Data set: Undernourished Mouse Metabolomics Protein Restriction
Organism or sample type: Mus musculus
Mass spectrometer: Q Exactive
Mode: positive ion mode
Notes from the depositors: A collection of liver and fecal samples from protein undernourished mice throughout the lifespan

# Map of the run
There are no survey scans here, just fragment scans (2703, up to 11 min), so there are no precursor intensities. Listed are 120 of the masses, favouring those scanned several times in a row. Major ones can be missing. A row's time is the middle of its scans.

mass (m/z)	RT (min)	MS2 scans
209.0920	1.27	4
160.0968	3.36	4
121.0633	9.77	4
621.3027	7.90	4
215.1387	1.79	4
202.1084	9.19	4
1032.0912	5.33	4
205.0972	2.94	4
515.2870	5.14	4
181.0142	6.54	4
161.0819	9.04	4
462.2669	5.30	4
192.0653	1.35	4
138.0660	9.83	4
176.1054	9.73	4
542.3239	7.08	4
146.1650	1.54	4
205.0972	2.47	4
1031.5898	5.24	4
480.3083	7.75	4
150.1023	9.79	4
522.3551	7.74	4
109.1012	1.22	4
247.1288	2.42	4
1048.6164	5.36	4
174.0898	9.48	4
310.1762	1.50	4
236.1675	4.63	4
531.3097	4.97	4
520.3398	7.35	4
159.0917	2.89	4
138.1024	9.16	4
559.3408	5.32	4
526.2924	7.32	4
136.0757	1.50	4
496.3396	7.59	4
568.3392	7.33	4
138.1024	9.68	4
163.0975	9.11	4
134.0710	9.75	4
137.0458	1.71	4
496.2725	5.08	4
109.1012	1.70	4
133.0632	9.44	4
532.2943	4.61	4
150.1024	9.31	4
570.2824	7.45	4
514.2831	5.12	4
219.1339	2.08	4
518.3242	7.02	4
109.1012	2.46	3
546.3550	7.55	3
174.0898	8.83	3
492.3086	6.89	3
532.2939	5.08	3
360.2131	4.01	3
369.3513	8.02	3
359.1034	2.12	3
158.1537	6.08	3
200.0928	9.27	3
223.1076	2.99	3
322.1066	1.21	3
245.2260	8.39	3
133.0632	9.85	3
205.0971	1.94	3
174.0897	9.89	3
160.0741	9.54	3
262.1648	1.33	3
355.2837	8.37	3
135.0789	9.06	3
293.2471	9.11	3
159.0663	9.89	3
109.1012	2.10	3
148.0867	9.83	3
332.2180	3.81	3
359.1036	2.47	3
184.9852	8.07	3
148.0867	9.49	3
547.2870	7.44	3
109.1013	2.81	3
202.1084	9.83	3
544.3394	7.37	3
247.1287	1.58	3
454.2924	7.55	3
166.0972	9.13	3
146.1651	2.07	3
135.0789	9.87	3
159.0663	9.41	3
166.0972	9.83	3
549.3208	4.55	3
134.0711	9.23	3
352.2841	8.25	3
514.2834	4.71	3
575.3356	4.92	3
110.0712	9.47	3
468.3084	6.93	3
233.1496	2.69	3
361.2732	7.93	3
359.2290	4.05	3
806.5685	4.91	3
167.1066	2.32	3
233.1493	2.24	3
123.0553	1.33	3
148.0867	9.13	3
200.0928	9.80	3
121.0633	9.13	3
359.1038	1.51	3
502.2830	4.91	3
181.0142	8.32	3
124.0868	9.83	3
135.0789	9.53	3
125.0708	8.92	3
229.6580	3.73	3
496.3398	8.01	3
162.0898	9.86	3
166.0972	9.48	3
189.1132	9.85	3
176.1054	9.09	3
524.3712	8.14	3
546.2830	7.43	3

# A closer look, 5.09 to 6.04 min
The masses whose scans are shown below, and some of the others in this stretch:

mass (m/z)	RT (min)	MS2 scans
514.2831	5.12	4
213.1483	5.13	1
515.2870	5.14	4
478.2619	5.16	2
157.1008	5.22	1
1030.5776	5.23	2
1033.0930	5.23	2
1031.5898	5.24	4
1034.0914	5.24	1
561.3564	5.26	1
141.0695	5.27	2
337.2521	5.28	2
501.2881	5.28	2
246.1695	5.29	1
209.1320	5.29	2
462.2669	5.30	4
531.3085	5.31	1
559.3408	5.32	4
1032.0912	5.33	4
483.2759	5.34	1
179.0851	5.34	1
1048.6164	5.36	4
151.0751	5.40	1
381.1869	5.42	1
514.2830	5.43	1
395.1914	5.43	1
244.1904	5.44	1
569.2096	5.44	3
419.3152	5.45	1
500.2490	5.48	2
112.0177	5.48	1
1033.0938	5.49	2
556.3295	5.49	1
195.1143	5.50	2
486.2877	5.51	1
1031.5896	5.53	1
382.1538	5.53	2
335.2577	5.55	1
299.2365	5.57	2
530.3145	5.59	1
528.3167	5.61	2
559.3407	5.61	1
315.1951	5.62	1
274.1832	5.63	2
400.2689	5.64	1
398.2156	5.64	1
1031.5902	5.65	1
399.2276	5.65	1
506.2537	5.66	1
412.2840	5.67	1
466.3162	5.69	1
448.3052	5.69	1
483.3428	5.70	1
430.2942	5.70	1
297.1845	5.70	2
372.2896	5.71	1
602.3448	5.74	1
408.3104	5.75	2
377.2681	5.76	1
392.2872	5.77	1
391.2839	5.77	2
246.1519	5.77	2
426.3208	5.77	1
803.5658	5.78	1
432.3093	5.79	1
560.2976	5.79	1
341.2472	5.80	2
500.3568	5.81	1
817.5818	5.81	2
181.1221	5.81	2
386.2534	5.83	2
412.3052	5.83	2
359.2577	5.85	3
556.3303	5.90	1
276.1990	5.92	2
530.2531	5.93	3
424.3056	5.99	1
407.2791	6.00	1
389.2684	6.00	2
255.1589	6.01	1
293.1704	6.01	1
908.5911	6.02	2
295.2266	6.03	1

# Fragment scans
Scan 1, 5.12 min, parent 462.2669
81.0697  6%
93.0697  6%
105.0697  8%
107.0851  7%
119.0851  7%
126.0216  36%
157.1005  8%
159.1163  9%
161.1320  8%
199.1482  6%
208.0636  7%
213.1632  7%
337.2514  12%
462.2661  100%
Ion formula probably C26H40NO4S+. Possibly formed in the source.
Peak assignments:
- 462.2661 = C26H40NO4S+ (precursor)
- 337.2514 = C24H33O+
- 213.1632 = C16H21+
- 208.0636 = C7H14NO4S+
- 199.1482 = C15H19+
- 161.1320 = C12H17+
- 159.1163 = C12H15+
- 157.1005 = C12H13+
- 126.0216 = C2H8NO3S+
- 119.0851 = C9H11+
- 107.0851 = C8H11+
- 105.0697 = C8H9+
- 93.0697 = C7H9+
- 81.0697 = C6H9+

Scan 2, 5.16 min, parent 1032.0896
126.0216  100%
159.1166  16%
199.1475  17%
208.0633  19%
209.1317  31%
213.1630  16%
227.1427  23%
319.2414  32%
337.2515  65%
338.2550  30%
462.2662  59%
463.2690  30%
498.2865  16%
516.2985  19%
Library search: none. No formula scored well. Fragments with one fitting formula: 159.1166 C12H15+.

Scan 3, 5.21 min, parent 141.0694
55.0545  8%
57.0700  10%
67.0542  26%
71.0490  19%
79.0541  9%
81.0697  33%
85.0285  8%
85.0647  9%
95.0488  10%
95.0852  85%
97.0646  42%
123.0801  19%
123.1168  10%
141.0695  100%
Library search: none. No formula scored well. Fragments with one fitting formula: 67.0542 C5H7+.

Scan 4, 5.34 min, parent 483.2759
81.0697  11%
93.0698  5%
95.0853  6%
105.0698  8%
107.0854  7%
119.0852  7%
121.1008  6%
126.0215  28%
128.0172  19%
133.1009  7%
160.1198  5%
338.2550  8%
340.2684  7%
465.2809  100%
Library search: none. No formula scored well. Fragments with one fitting formula: 133.1009 C10H13+, 121.1008 C9H13+, 119.0852 C9H11+, 107.0854 C8H11+, 105.0698 C8H9+, 95.0853 C7H11+, 93.0698 C7H9+, 81.0697 C6H9+.

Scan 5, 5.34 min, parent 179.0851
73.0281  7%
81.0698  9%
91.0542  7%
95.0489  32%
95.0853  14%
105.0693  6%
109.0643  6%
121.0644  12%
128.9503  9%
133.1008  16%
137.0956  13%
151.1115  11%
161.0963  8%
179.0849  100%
Ion formula probably C14H11+. Possibly formed in the source.

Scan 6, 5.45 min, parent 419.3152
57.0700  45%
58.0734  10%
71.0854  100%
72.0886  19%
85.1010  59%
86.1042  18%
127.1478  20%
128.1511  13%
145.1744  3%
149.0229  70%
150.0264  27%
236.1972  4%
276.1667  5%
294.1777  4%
Likely formula C26H42O4 ([M+H]+, ion C26H43O4+).
Peak assignments:
- 149.0229 = C8H5O3+
- 127.1478 = C9H19+
- 85.1010 = C6H13+
- 71.0854 = C5H11+
- 57.0700 = C4H9+

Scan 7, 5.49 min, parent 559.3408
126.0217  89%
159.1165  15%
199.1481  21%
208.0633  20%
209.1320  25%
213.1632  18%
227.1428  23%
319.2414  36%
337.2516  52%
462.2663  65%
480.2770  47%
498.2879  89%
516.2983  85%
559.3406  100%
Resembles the [M+NH4]+ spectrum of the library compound (CC(CCC(=O)O)C1CCC2C3C(O)CC4CC(NCCS(=O)(=O)O)CCC4(C)C3CC(O)C12C, m/z 533.3255); the precursor differs by +C2H2. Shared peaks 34, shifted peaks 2. So [M+NH4]+ of C28H47NO7S. Suggests C2H2 more (two carbons and a double bond). The link is tentative.
Peak assignments:
- 559.3406 = C28H51N2O7S+ (precursor)
- 516.2983 = C26H46NO7S+ loss of C2H5N
- 498.2879 = C26H44NO6S+ loss of C2H7NO
- 480.2770 = C26H42NO5S+
- 462.2663 = C26H40NO4S+
- 337.2516 = C16H37N2O3S+
- 319.2414 = C16H35N2O2S+
- 227.1428 = C16H19O+
- 213.1632 = C16H21+
- 199.1481 = C15H19+
- 159.1165 = C12H15+
- 126.0217 = C2H8NO3S+

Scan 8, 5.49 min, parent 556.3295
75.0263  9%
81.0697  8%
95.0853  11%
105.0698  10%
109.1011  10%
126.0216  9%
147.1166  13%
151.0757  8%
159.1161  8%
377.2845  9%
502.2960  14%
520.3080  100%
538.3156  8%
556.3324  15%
Composition C29H50NO7S+; not identified further. This scan alone may not settle the call.
Peak assignments:
- 556.3324 = C29H50NO7S+ (precursor)
- 520.3080 = C29H46NO5S+ loss of 2 H2O
- 502.2960 = C29H44NO4S+ loss of 3 H2O
- 159.1161 = C12H15+
- 151.0757 = C9H11O2+
- 147.1166 = C11H15+
- 126.0216 = C2H8NO3S+
- 109.1011 = C8H13+
- 105.0698 = C8H9+
- 95.0853 = C7H11+
- 81.0697 = C6H9+
- 75.0263 = C3H7S+
Possible structures (probability):
- CC(CCC(O)C(C)C(=O)NCCS(=O)(=O)O)C1CCC2C3C(O)CC4CC(O)CCC4(C)C3CC(O)C12C as [M+H-H2O]+ (0.07)
- CC(CCCC(C)C1CC(O)C2C3CC(O)C4(O)CC(O)CCC4(C)C3CCC12C)C(=O)NCCS(=O)(=O)O as [M+H-H2O]+ (0.05)
- CC(=CCCC(C)C1CCC2C3C(O)CC4CC(O)CCC4(C)C3CC(O)C12C)C(=O)NCCS(=O)(=O)O as [M+H]+ (in silico) (0.03)
- none of these (0.85)

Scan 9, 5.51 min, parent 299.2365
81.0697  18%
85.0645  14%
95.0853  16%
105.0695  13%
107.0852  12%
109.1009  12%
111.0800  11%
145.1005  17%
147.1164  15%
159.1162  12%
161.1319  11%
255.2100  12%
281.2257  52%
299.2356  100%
Composition C21H31O+; not identified further. Likely class: Steroids and steroid derivatives.
Peak assignments:
- 299.2356 = C21H31O+ (precursor)
- 281.2257 = C21H29+ loss of H2O
- 255.2100 = C19H27+ loss of C2H4O
- 161.1319 = C12H17+
- 159.1162 = C12H15+
- 147.1164 = C11H15+
- 145.1005 = C11H13+
- 111.0800 = C7H11O+
- 109.1009 = C8H13+
- 107.0852 = C8H11+
- 105.0695 = C8H9+
- 95.0853 = C7H11+
- 85.0645 = C5H9O+
- 81.0697 = C6H9+

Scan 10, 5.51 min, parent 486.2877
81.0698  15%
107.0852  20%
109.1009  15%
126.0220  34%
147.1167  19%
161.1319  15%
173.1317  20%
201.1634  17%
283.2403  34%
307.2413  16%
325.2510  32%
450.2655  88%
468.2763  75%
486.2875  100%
Likely formula C25H43NO6S ([M+H]+, ion C25H44NO6S+).
Peak assignments:
- 486.2875 = C25H44NO6S+ (precursor)
- 468.2763 = C25H42NO5S+ loss of H2O
- 450.2655 = C25H40NO4S+ loss of 2 H2O
- 325.2510 = C23H33O+
- 307.2413 = C23H31+
- 201.1634 = C15H21+
- 173.1317 = C13H17+
- 161.1319 = C12H17+
- 147.1167 = C11H15+
- 126.0220 = C2H8NO3S+
- 109.1009 = C8H13+
- 107.0852 = C8H11+
- 81.0698 = C6H9+
Possible structures for C25H43NO6S [M+H]+ (probability):
- CC(CC(=O)NCCS(=O)(=O)O)C1CCC2C1C(C)CC1C2C(O)CC2CC(O)CCC21C (0.16)
- CC(CC(=O)NCCS(=O)(=O)O)C1CCC2C3CCC4CC(O)CCC4(C)C3CC(O)C12C (in silico) (0.03)
- none of these (0.81)

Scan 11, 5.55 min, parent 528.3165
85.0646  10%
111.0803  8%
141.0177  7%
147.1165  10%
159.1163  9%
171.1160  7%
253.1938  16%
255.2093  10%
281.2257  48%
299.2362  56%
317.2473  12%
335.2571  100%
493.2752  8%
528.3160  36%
Likely formula C27H42O9 ([M+NH4]+, ion C27H46NO9+).
Peak assignments:
- 528.3160 = C27H46NO9+ (precursor)
- 335.2571 = C21H35O3+
- 317.2473 = C21H33O2+
- 299.2362 = C21H31O+
- 281.2257 = C21H29+
- 255.2093 = C19H27+
- 253.1938 = C19H25+
- 171.1160 = C13H15+
- 159.1163 = C12H15+
- 147.1165 = C11H15+
- 141.0177 = C6H5O4+
- 111.0803 = C7H11O+
- 85.0646 = C5H9O+

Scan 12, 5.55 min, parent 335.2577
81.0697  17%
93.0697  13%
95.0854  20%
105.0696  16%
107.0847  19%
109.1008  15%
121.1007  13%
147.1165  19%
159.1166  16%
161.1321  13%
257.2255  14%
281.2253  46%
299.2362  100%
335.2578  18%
Level 3: related to the [M+H-H2O]+ ion of aphidicolin, CC1(CO)C(O)CCC2(C)C1CCC1CC3CC12CCC3(O)CO, with +CH2 (+14.0157 Da). (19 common, 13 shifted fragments) Ion formula C21H35O3+. Suggests one more CH2 (methylated form or homolog). The scaffold is a hypothesis.
Peak assignments:
- 335.2578 = C21H35O3+ (precursor)
- 299.2362 = C21H31O+ loss of 2 H2O
- 281.2253 = C21H29+ loss of 3 H2O
- 257.2255 = C19H29+ loss of C2H6O3
- 161.1321 = C12H17+
- 159.1166 = C12H15+
- 147.1165 = C11H15+
- 121.1007 = C9H13+
- 109.1008 = C8H13+
- 107.0847 = C8H11+
- 105.0696 = C8H9+
- 95.0854 = C7H11+
- 93.0697 = C7H9+
- 81.0697 = C6H9+

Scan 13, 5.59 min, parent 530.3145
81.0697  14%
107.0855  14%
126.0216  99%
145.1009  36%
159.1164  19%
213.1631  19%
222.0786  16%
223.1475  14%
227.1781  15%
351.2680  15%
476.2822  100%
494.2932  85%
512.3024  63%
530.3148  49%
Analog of Taurodeoxycholic acid (CC(CCC(=O)NCCS(=O)(=O)O)C1CCC2C3CCC4CC(O)CCC4(C)C3CC(O)C12C); mass difference +30.0106, +CH2O. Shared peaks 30, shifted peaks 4. So [M+H]+ of C27H47NO7S. The link is tentative.
Peak assignments:
- 530.3148 = C27H48NO7S+ (precursor)
- 512.3024 = C27H46NO6S+ loss of H2O
- 494.2932 = C27H44NO5S+ loss of 2 H2O
- 351.2680 = C25H35O+
- 213.1631 = C16H21+
- 159.1164 = C12H15+
- 145.1009 = C11H13+
- 126.0216 = C2H8NO3S+
- 107.0855 = C8H11+
- 81.0697 = C6H9+

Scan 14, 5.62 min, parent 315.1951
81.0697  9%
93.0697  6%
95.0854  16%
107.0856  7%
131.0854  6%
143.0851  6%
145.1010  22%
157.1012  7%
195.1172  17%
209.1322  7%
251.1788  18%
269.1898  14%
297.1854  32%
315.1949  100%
Composition C20H27O3+; not identified further. Likely class: Prenol lipids.
Peak assignments:
- 315.1949 = C20H27O3+ (precursor)
- 269.1898 = C19H25O+ loss of CH2O2
- 251.1788 = C19H23+ loss of CH2O2 + H2O
- 209.1322 = C16H17+
- 195.1172 = C15H15+
- 157.1012 = C12H13+
- 145.1010 = C11H13+
- 143.0851 = C11H11+
- 131.0854 = C10H11+
- 107.0856 = C8H11+
- 95.0854 = C7H11+
- 93.0697 = C7H9+
- 81.0697 = C6H9+
Possible structures (probability):
- CC(C)(O)c1ccc2c(c1)C(O)CC1C(C)(C(=O)O)CCCC21C as [M+H-H2O]+ (0.27)
- 15-Hydroxy-6-en-dehydroabietic acid, CC(C)(O)c1ccc2c(c1)C=CC1C(C)(C(=O)O)CCCC21C as [M+H]+ (0.04)
- CC(C)(O)c1ccc2c(c1)CCC1C(C)(C(=O)O)CCC(O)C21C as [M+H-H2O]+ (0.03)
- none of these (0.66)

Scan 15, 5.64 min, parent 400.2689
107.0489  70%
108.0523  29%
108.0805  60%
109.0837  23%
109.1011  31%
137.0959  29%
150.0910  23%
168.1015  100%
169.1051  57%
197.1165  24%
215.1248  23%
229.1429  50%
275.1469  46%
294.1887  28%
Ion formula probably C21H38NO6+.
Peak assignments:
- 229.1429 = C12H21O4+
- 197.1165 = C11H17O3+
- 168.1015 = C9H14NO2+
- 150.0910 = C9H12NO+
- 137.0959 = C9H13O+
- 109.1011 = C8H13+
- 108.0805 = C7H10N+
- 107.0489 = C7H7O+

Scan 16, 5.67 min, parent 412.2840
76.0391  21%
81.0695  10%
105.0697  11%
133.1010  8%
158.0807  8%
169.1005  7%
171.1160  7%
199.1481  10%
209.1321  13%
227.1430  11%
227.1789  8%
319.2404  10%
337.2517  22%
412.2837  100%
Composition C26H38NO3+; not identified further. Possibly formed in the source.
Peak assignments:
- 412.2837 = C26H38NO3+ (precursor)
- 337.2517 = C24H33O+ loss of C2H5NO2
- 319.2404 = C24H31+ loss of C2H7NO3
- 227.1789 = C17H23+
- 227.1430 = C16H19O+
- 209.1321 = C16H17+
- 199.1481 = C15H19+
- 171.1160 = C13H15+
- 169.1005 = C13H13+
- 158.0807 = C7H12NO3+
- 133.1010 = C10H13+
- 105.0697 = C8H9+
- 81.0695 = C6H9+
- 76.0391 = C2H6NO2+

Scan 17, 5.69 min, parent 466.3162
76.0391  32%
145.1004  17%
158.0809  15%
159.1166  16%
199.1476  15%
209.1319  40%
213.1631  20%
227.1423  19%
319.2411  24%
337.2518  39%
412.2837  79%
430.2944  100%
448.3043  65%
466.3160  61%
glycocholic acid, C26H43NO6, [M+H]+, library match (level 2). SMILES CC(CCC(=O)NCC(=O)O)C1CCC2C3C(O)CC4CC(O)CCC4(C)C3CC(O)C12C.
Peak assignments:
- 466.3160 = C26H44NO6+ (precursor)
- 448.3043 = C26H42NO5+ loss of H2O
- 430.2944 = C26H40NO4+ loss of 2 H2O
- 412.2837 = C26H38NO3+ loss of 3 H2O
- 337.2518 = C24H33O+
- 319.2411 = C24H31+
- 227.1423 = C16H19O+
- 213.1631 = C16H21+
- 209.1319 = C16H17+
- 199.1476 = C15H19+
- 159.1166 = C12H15+
- 158.0809 = C7H12NO3+ (*C(C)CCC(=O)NCC(=O)O)
- 145.1004 = C11H13+
- 76.0391 = C2H6NO2+

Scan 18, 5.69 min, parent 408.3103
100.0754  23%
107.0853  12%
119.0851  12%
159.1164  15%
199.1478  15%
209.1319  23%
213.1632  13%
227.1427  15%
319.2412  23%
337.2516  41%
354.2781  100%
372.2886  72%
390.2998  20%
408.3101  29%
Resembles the [M+H]+ spectrum of glycocholic acid (CC(CCC(=O)NCC(=O)O)C1CCC2C3C(O)CC4CC(O)CCC4(C)C3CC(O)C12C, m/z 466.3163); the precursor differs by -C2H2O2. 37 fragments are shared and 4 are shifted. Likely C24H41NO4, observed as [M+H]+. The formula is firmer than the structure.
Peak assignments:
- 408.3101 = C24H42NO4+ (precursor)
- 390.2998 = C24H40NO3+ loss of H2O
- 372.2886 = C24H38NO2+ loss of 2 H2O
- 354.2781 = C24H36NO+ loss of 3 H2O
- 337.2516 = C24H33O+
- 319.2412 = C24H31+
- 213.1632 = C16H21+
- 209.1319 = C16H17+
- 199.1478 = C15H19+
- 159.1164 = C12H15+
- 119.0851 = C9H11+
- 107.0853 = C8H11+
- 100.0754 = C5H10NO+

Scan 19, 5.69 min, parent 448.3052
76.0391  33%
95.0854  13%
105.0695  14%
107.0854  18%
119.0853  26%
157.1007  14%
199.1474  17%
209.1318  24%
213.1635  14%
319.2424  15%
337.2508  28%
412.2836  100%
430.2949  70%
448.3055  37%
Elutes with scan 17, and the two masses fit one molecule, C26H43NO6, as [M+H]+ there and [M+H-H2O]+ here. That would make the ion C26H42NO5+.
Peak assignments:
- 448.3055 = C26H42NO5+ (precursor)
- 430.2949 = C26H40NO4+ loss of H2O
- 412.2836 = C26H38NO3+ loss of 2 H2O
- 337.2508 = C24H33O+
- 213.1635 = C16H21+
- 209.1318 = C16H17+
- 199.1474 = C15H19+
- 157.1007 = C12H13+
- 119.0853 = C9H11+
- 107.0854 = C8H11+
- 105.0695 = C8H9+
- 95.0854 = C7H11+
- 76.0391 = C2H6NO2+

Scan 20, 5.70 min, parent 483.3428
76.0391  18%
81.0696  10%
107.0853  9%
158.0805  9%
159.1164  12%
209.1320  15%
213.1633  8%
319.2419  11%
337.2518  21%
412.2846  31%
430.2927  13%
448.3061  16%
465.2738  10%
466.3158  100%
Comes out with scan 17, and together they fit one molecule, C26H43NO6, as [M+H]+ there and [M+NH4]+ here. So this ion is probably C26H47N2O6+.
Peak assignments:
- 466.3158 = C26H44NO6+ loss of NH3
- 448.3061 = C26H42NO5+ loss of H2O + NH3
- 430.2927 = C26H40NO4+ loss of 2 H2O + NH3
- 412.2846 = C26H38NO3+
- 337.2518 = C24H33O+
- 319.2419 = C24H31+
- 213.1633 = C16H21+
- 209.1320 = C16H17+
- 159.1164 = C12H15+
- 158.0805 = C7H12NO3+
- 107.0853 = C8H11+
- 81.0696 = C6H9+
- 76.0391 = C2H6NO2+
Possible structures for C26H43NO6 [M+NH4]+ (probability):
- CC(CCC(=O)O)C1CCC2C3C(O)CC4CC(NCC(=O)O)CCC4(C)C3CC(O)C12C (0.08)
- glycocholic acid, CC(CCC(=O)NCC(=O)O)C1CCC2C3C(O)CC4CC(O)CCC4(C)C3CC(O)C12C (0.07)
- none of these (0.85)

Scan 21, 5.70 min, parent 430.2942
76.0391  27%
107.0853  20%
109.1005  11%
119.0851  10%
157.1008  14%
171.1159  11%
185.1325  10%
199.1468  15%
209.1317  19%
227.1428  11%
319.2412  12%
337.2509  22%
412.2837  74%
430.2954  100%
Appears at about the same time as scan 17, and the two masses fit one molecule, C26H43NO6, as [M+H]+ there and [M+H-2H2O]+ here. The ion is then C26H40NO4+.
Peak assignments:
- 430.2954 = C26H40NO4+ (precursor)
- 412.2837 = C26H38NO3+ loss of H2O
- 337.2509 = C24H33O+ loss of C2H7NO3
- 319.2412 = C24H31+
- 227.1428 = C16H19O+
- 209.1317 = C16H17+
- 199.1468 = C15H19+
- 185.1325 = C14H17+
- 171.1159 = C13H15+
- 157.1008 = C12H13+
- 119.0851 = C9H11+
- 109.1005 = C8H13+
- 107.0853 = C8H11+
- 76.0391 = C2H6NO2+

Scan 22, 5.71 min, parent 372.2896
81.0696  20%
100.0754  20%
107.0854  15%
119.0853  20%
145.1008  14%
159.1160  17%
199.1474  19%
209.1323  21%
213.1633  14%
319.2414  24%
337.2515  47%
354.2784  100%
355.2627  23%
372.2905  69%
Elutes with scan 18, and together they fit one molecule, C24H41NO4, as [M+H]+ there and [M+H-2H2O]+ here. The ion is then C24H38NO2+.
Peak assignments:
- 372.2905 = C24H38NO2+ (precursor)
- 355.2627 = C24H35O2+ loss of NH3
- 354.2784 = C24H36NO+ loss of H2O
- 337.2515 = C24H33O+ loss of H2O + NH3
- 319.2414 = C24H31+ loss of 2 H2O + NH3
- 213.1633 = C16H21+
- 199.1474 = C15H19+
- 159.1160 = C12H15+
- 145.1008 = C11H13+
- 119.0853 = C9H11+
- 107.0854 = C8H11+
- 100.0754 = C5H10NO+
- 81.0696 = C6H9+

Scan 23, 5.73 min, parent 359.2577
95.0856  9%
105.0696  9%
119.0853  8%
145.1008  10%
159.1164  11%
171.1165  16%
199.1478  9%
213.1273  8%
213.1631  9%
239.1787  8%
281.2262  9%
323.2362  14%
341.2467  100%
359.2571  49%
Composition C23H35O3+; not identified further.
Peak assignments:
- 359.2571 = C23H35O3+ (precursor)
- 341.2467 = C23H33O2+ loss of H2O
- 323.2362 = C23H31O+ loss of 2 H2O
- 281.2262 = C21H29+ loss of C2H6O3
- 239.1787 = C18H23+
- 213.1631 = C16H21+
- 213.1273 = C15H17O+
- 199.1478 = C15H19+
- 171.1165 = C13H15+
- 159.1164 = C12H15+
- 145.1008 = C11H13+
- 119.0853 = C9H11+
- 105.0696 = C8H9+
- 95.0856 = C7H11+

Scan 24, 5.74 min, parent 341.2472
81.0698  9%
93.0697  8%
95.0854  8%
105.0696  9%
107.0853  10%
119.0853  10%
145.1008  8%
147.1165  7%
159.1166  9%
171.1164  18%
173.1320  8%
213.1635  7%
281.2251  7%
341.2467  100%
Composition C23H33O2+; not identified further.
Peak assignments:
- 341.2467 = C23H33O2+ (precursor)
- 281.2251 = C21H29+ loss of C2H4O2
- 213.1635 = C16H21+
- 173.1320 = C13H17+
- 171.1164 = C13H15+
- 159.1166 = C12H15+
- 147.1165 = C11H15+
- 145.1008 = C11H13+
- 119.0853 = C9H11+
- 107.0853 = C8H11+
- 105.0696 = C8H9+
- 95.0854 = C7H11+
- 93.0697 = C7H9+
- 81.0698 = C6H9+

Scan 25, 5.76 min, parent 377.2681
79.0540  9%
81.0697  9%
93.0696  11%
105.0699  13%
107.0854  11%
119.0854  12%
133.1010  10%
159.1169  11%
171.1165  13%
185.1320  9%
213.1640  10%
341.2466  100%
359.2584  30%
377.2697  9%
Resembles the [M+H-H2O]+ spectrum of cholic acid (CC(CCC(=O)O)C1CCC2C3C(O)CC4CC(O)CCC4(C)C3CC(O)C12C, m/z 391.2843); the precursor differs by -CH2. 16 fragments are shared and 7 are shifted. That gives C23H37O4+. The link is tentative.
Peak assignments:
- 377.2697 = C23H37O4+ (precursor)
- 359.2584 = C23H35O3+ loss of H2O
- 341.2466 = C23H33O2+ loss of 2 H2O
- 213.1640 = C16H21+
- 185.1320 = C14H17+
- 171.1165 = C13H15+
- 159.1169 = C12H15+
- 133.1010 = C10H13+
- 119.0854 = C9H11+
- 107.0854 = C8H11+
- 105.0699 = C8H9+
- 93.0696 = C7H9+
- 81.0697 = C6H9+
- 79.0540 = C6H7+

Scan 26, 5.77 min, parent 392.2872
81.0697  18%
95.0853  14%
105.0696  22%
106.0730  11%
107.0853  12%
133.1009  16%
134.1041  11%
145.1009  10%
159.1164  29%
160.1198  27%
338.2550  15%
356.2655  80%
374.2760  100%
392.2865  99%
Composition C24H39O4+; not identified further. What was isolated is the M+1 isotope of that ion.

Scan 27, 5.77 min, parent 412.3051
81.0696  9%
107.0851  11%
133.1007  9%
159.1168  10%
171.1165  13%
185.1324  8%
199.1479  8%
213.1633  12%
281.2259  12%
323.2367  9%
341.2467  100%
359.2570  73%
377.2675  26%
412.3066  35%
Tentatively Norcholic acid, CC(CC(=O)O)C1CCC2C3C(O)CC4CC(O)CCC4(C)C3CC(O)C12C (C23H38O5, [M+NH4]+).
Peak assignments:
- 412.3066 = C23H42NO5+ (precursor)
- 377.2675 = C23H37O4+ loss of H2O + NH3
- 359.2570 = C23H35O3+ loss of 2 H2O + NH3
- 341.2467 = C23H33O2+
- 323.2367 = C23H31O+
- 281.2259 = C21H29+
- 213.1633 = C16H21+
- 199.1479 = C15H19+
- 185.1324 = C14H17+
- 171.1165 = C13H15+
- 159.1168 = C12H15+
- 133.1007 = C10H13+
- 107.0851 = C8H11+
- 81.0696 = C6H9+
Possible structures for C23H38O5 [M+NH4]+ (probability):
- Norcholic acid, CC(CC(=O)O)C1CCC2C3C(O)CC4CC(O)CCC4(C)C3CC(O)C12C (0.52)
- CC(CCC(=O)O)C1CCC2C1C(O)CC1C2C(O)CC2CC(O)CCC21C (0.08)
- CC(CCC(=O)O)C1CCC2C3C(O)CC4CC(O)CCC4C3CC(O)C12C (0.05)
- Noravicholic acid, CC(CC(=O)O)C1C(O)CC2C3C(O)CC4CC(O)CCC4(C)C3CCC21C (0.04)
- CC(CCC(=O)O)C1C(O)CC2C1CCC1C2C(O)CC2CC(O)CCC21C (0.04)
- none of these (0.27)

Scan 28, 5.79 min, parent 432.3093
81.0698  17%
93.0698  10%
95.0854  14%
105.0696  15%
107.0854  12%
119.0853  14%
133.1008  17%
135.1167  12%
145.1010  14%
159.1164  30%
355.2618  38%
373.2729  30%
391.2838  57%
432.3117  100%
Composition C26H42NO4+; not identified further.
Peak assignments:
- 432.3117 = C26H42NO4+ (precursor)
- 391.2838 = C24H39O4+ loss of C2H3N
- 373.2729 = C24H37O3+ loss of C2H5NO
- 355.2618 = C24H35O2+ loss of C2H7NO2
- 159.1164 = C12H15+
- 145.1010 = C11H13+
- 135.1167 = C10H15+
- 133.1008 = C10H13+
- 119.0853 = C9H11+
- 107.0854 = C8H11+
- 105.0696 = C8H9+
- 95.0854 = C7H11+
- 93.0698 = C7H9+
- 81.0698 = C6H9+

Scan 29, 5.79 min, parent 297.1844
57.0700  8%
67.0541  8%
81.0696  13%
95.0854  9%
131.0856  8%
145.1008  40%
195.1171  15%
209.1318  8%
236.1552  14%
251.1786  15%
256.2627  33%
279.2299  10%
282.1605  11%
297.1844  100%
Composition C20H25O2+; not identified further.
Peak assignments:
- 297.1844 = C20H25O2+ (precursor)
- 282.1605 = C19H22O2+•
- 251.1786 = C19H23+ loss of CH2O2
- 236.1552 = C18H20+•
- 209.1318 = C16H17+ loss of C4H8O2
- 195.1171 = C15H15+
- 145.1008 = C11H13+
- 131.0856 = C10H11+
- 95.0854 = C7H11+
- 81.0696 = C6H9+
- 67.0541 = C5H7+
- 57.0700 = C4H9+
Possible structures for C20H28O4 [M+H-2H2O]+ (probability):
- CC(C)(O)c1ccc2c(c1)C(O)CC1C(C)(C(=O)O)CCCC21C (0.16)
- none of these (0.84)

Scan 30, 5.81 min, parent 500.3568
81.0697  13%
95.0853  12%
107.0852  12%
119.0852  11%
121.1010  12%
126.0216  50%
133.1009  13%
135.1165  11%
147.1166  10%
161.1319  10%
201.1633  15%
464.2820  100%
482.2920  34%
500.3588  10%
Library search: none. No formula scored well. Fragments with one fitting formula: 161.1319 C12H17+, 147.1166 C11H15+, 135.1165 C10H15+, 133.1009 C10H13+, 121.1010 C9H13+, 119.0852 C9H11+, 107.0852 C8H11+, 95.0853 C7H11+, 81.0697 C6H9+.

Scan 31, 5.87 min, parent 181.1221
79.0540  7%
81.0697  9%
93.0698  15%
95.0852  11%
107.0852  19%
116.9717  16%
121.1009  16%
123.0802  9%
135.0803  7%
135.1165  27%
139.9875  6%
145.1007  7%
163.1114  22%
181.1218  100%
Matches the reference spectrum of Dihydroactinidiolide. Formula C11H16O2, ion [M+H]+, structure CC1(C)CCCC2(C)OC(=O)C=C12. A positional isomer or stereoisomer could give the same spectrum.
Peak assignments:
- 181.1218 = C11H17O2+ (precursor)
- 163.1114 = C11H15O+ loss of H2O
- 145.1007 = C11H13+ loss of 2 H2O
- 135.1165 = C10H15+ loss of CH2O2
- 123.0802 = C8H11O+ loss of C3H6O
- 121.1009 = C9H13+ loss of C2H4O2
- 107.0852 = C8H11+ loss of C3H6O2
- 95.0852 = C7H11+ loss of C4H6O2
- 93.0698 = C7H9+ loss of C4H8O2
- 81.0697 = C6H9+
- 79.0540 = C6H7+

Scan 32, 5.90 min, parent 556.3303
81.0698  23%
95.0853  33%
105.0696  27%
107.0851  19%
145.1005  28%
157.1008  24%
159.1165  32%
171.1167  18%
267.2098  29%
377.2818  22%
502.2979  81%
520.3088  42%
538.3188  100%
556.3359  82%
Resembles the [M+H]+ spectrum of a known compound (CC(CCCNC(CCS)C(=O)O)C1CCC2C3C(O)CC4CC(O)CCC4(C)C3CC(O)C12C, m/z 512.3404); the precursor differs by +CO2. (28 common, 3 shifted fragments) So [M+H]+ of C29H49NO7S. Treat the relationship as a lead only.
Peak assignments:
- 538.3188 = C29H48NO6S+ loss of H2O
- 520.3088 = C29H46NO5S+ loss of 2 H2O
- 502.2979 = C29H44NO4S+ loss of 3 H2O
- 267.2098 = C20H27+
- 171.1167 = C13H15+
- 159.1165 = C12H15+
- 157.1008 = C12H13+
- 145.1005 = C11H13+
- 107.0851 = C8H11+
- 105.0696 = C8H9+
- 95.0853 = C7H11+
- 81.0698 = C6H9+

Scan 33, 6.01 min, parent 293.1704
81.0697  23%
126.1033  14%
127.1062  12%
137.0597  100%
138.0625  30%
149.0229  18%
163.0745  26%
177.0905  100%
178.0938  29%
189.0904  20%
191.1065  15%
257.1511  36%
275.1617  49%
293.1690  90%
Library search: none. No formula scored well. Fragments with one fitting formula: 81.0697 C6H9+.

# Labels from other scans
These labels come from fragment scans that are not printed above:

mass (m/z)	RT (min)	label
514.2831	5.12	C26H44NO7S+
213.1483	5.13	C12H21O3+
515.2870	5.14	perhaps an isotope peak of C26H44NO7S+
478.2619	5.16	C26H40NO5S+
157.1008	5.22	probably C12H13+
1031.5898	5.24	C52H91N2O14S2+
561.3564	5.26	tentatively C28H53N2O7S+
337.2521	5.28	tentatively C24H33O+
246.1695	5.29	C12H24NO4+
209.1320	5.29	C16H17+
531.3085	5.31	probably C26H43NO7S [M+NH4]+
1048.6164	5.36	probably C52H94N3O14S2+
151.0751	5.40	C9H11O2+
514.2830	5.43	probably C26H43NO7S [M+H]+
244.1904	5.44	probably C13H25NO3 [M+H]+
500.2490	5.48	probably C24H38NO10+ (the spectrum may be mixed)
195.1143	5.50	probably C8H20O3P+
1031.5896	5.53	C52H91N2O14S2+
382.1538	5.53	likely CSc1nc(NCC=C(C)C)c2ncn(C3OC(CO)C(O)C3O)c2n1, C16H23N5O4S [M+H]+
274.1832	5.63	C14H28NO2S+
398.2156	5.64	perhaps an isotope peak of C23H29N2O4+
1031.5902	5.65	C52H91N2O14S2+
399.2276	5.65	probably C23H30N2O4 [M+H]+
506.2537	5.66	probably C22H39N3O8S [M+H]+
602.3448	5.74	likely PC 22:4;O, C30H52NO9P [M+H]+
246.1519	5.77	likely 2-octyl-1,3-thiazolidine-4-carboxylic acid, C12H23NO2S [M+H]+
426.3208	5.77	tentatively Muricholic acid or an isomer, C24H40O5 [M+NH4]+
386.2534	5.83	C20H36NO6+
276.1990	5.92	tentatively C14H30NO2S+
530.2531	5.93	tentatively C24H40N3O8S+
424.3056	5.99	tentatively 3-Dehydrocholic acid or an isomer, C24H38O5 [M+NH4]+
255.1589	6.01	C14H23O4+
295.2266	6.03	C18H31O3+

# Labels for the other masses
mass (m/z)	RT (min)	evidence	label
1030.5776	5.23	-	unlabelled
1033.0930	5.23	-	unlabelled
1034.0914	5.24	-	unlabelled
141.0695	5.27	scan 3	unlabelled
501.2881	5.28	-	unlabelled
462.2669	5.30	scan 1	tentatively C26H40NO4S+
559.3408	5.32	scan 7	probably C28H47NO7S [M+NH4]+
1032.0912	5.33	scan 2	unlabelled
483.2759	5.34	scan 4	unlabelled
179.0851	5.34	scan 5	tentatively C14H11+
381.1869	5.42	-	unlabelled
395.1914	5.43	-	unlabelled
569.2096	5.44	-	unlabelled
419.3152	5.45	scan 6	probably C26H42O4 [M+H]+
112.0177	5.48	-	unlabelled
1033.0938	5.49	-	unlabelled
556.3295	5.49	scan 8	probably C29H50NO7S+
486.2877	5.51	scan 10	probably C25H43NO6S [M+H]+
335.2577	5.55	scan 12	C21H35O3+
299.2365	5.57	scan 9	C21H31O+
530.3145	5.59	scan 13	probably C27H47NO7S [M+H]+
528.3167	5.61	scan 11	probably C27H42O9 [M+NH4]+
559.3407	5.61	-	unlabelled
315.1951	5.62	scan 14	C20H27O3+
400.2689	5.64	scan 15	tentatively C21H38NO6+
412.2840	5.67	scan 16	C26H38NO3+
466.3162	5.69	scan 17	putatively glycocholic acid, C26H43NO6 [M+H]+
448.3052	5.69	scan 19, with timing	probably [M+H-H2O]+ of the molecule that gives 466.3162 (putatively glycocholic acid)
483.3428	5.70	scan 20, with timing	probably [M+NH4]+ of the molecule that gives 466.3162 (putatively glycocholic acid)
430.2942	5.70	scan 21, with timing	probably [M+H-2H2O]+ of the molecule that gives 466.3162 (putatively glycocholic acid)
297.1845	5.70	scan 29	C20H25O2+
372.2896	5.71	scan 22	C24H38NO2+
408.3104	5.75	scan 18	probably C24H41NO4 [M+H]+
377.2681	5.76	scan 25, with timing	probably [M+H-H2O]+ of the molecule that gives 412.3052 (tentatively Norcholic acid)
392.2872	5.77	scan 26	perhaps an isotope peak of C24H39O4+
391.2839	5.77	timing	probably [M+H-H2O]+ of the molecule that gives 426.3208 (tentatively Muricholic acid or an isomer)
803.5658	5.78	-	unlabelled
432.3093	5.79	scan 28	C26H42NO4+
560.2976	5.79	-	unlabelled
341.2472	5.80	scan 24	C23H33O2+
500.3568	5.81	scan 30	unlabelled
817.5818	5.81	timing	probably [2M+H]+ of the molecule that gives 426.3208 (tentatively Muricholic acid or an isomer)
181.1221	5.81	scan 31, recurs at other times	putatively Dihydroactinidiolide, C11H16O2 [M+H]+ (perhaps background, or a peak's tail)
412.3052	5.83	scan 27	tentatively Norcholic acid, C23H38O5 [M+NH4]+
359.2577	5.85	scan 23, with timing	probably [M+H-2H2O]+ of the molecule that gives 412.3052 (tentatively Norcholic acid)
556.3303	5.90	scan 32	probably C29H49NO7S [M+H]+
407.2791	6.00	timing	probably [M+H]+ of the molecule that gives 424.3056 (tentatively 3-Dehydrocholic acid or an isomer)
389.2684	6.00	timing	probably [M+H-H2O]+ of the molecule that gives 424.3056 (tentatively 3-Dehydrocholic acid or an isomer)
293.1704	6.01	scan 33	unlabelled
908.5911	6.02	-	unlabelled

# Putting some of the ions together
- At 5.69 min, 4 masses probably come from one molecule, putatively glycocholic acid (C26H43NO6): 466.3162 [M+H]+, 483.3428 [M+NH4]+, 448.3052 [M+H-H2O]+ and 430.2942 [M+H-2H2O]+.
- At 5.77 min, 3 masses probably come from one molecule, tentatively Muricholic acid or an isomer (C24H40O5): 426.3208 [M+NH4]+, 391.2839 [M+H-H2O]+ and 817.5818 [2M+H]+.
- At 5.83 min, 3 masses probably come from one molecule, tentatively Norcholic acid (C23H38O5): 412.3052 [M+NH4]+, 377.2681 [M+H-H2O]+ and 359.2577 [M+H-2H2O]+.
- At 5.99 min, 3 masses probably come from one molecule, tentatively 3-Dehydrocholic acid or an isomer (C24H38O5): 424.3056 [M+NH4]+, 407.2791 [M+H]+ and 389.2684 [M+H-H2O]+.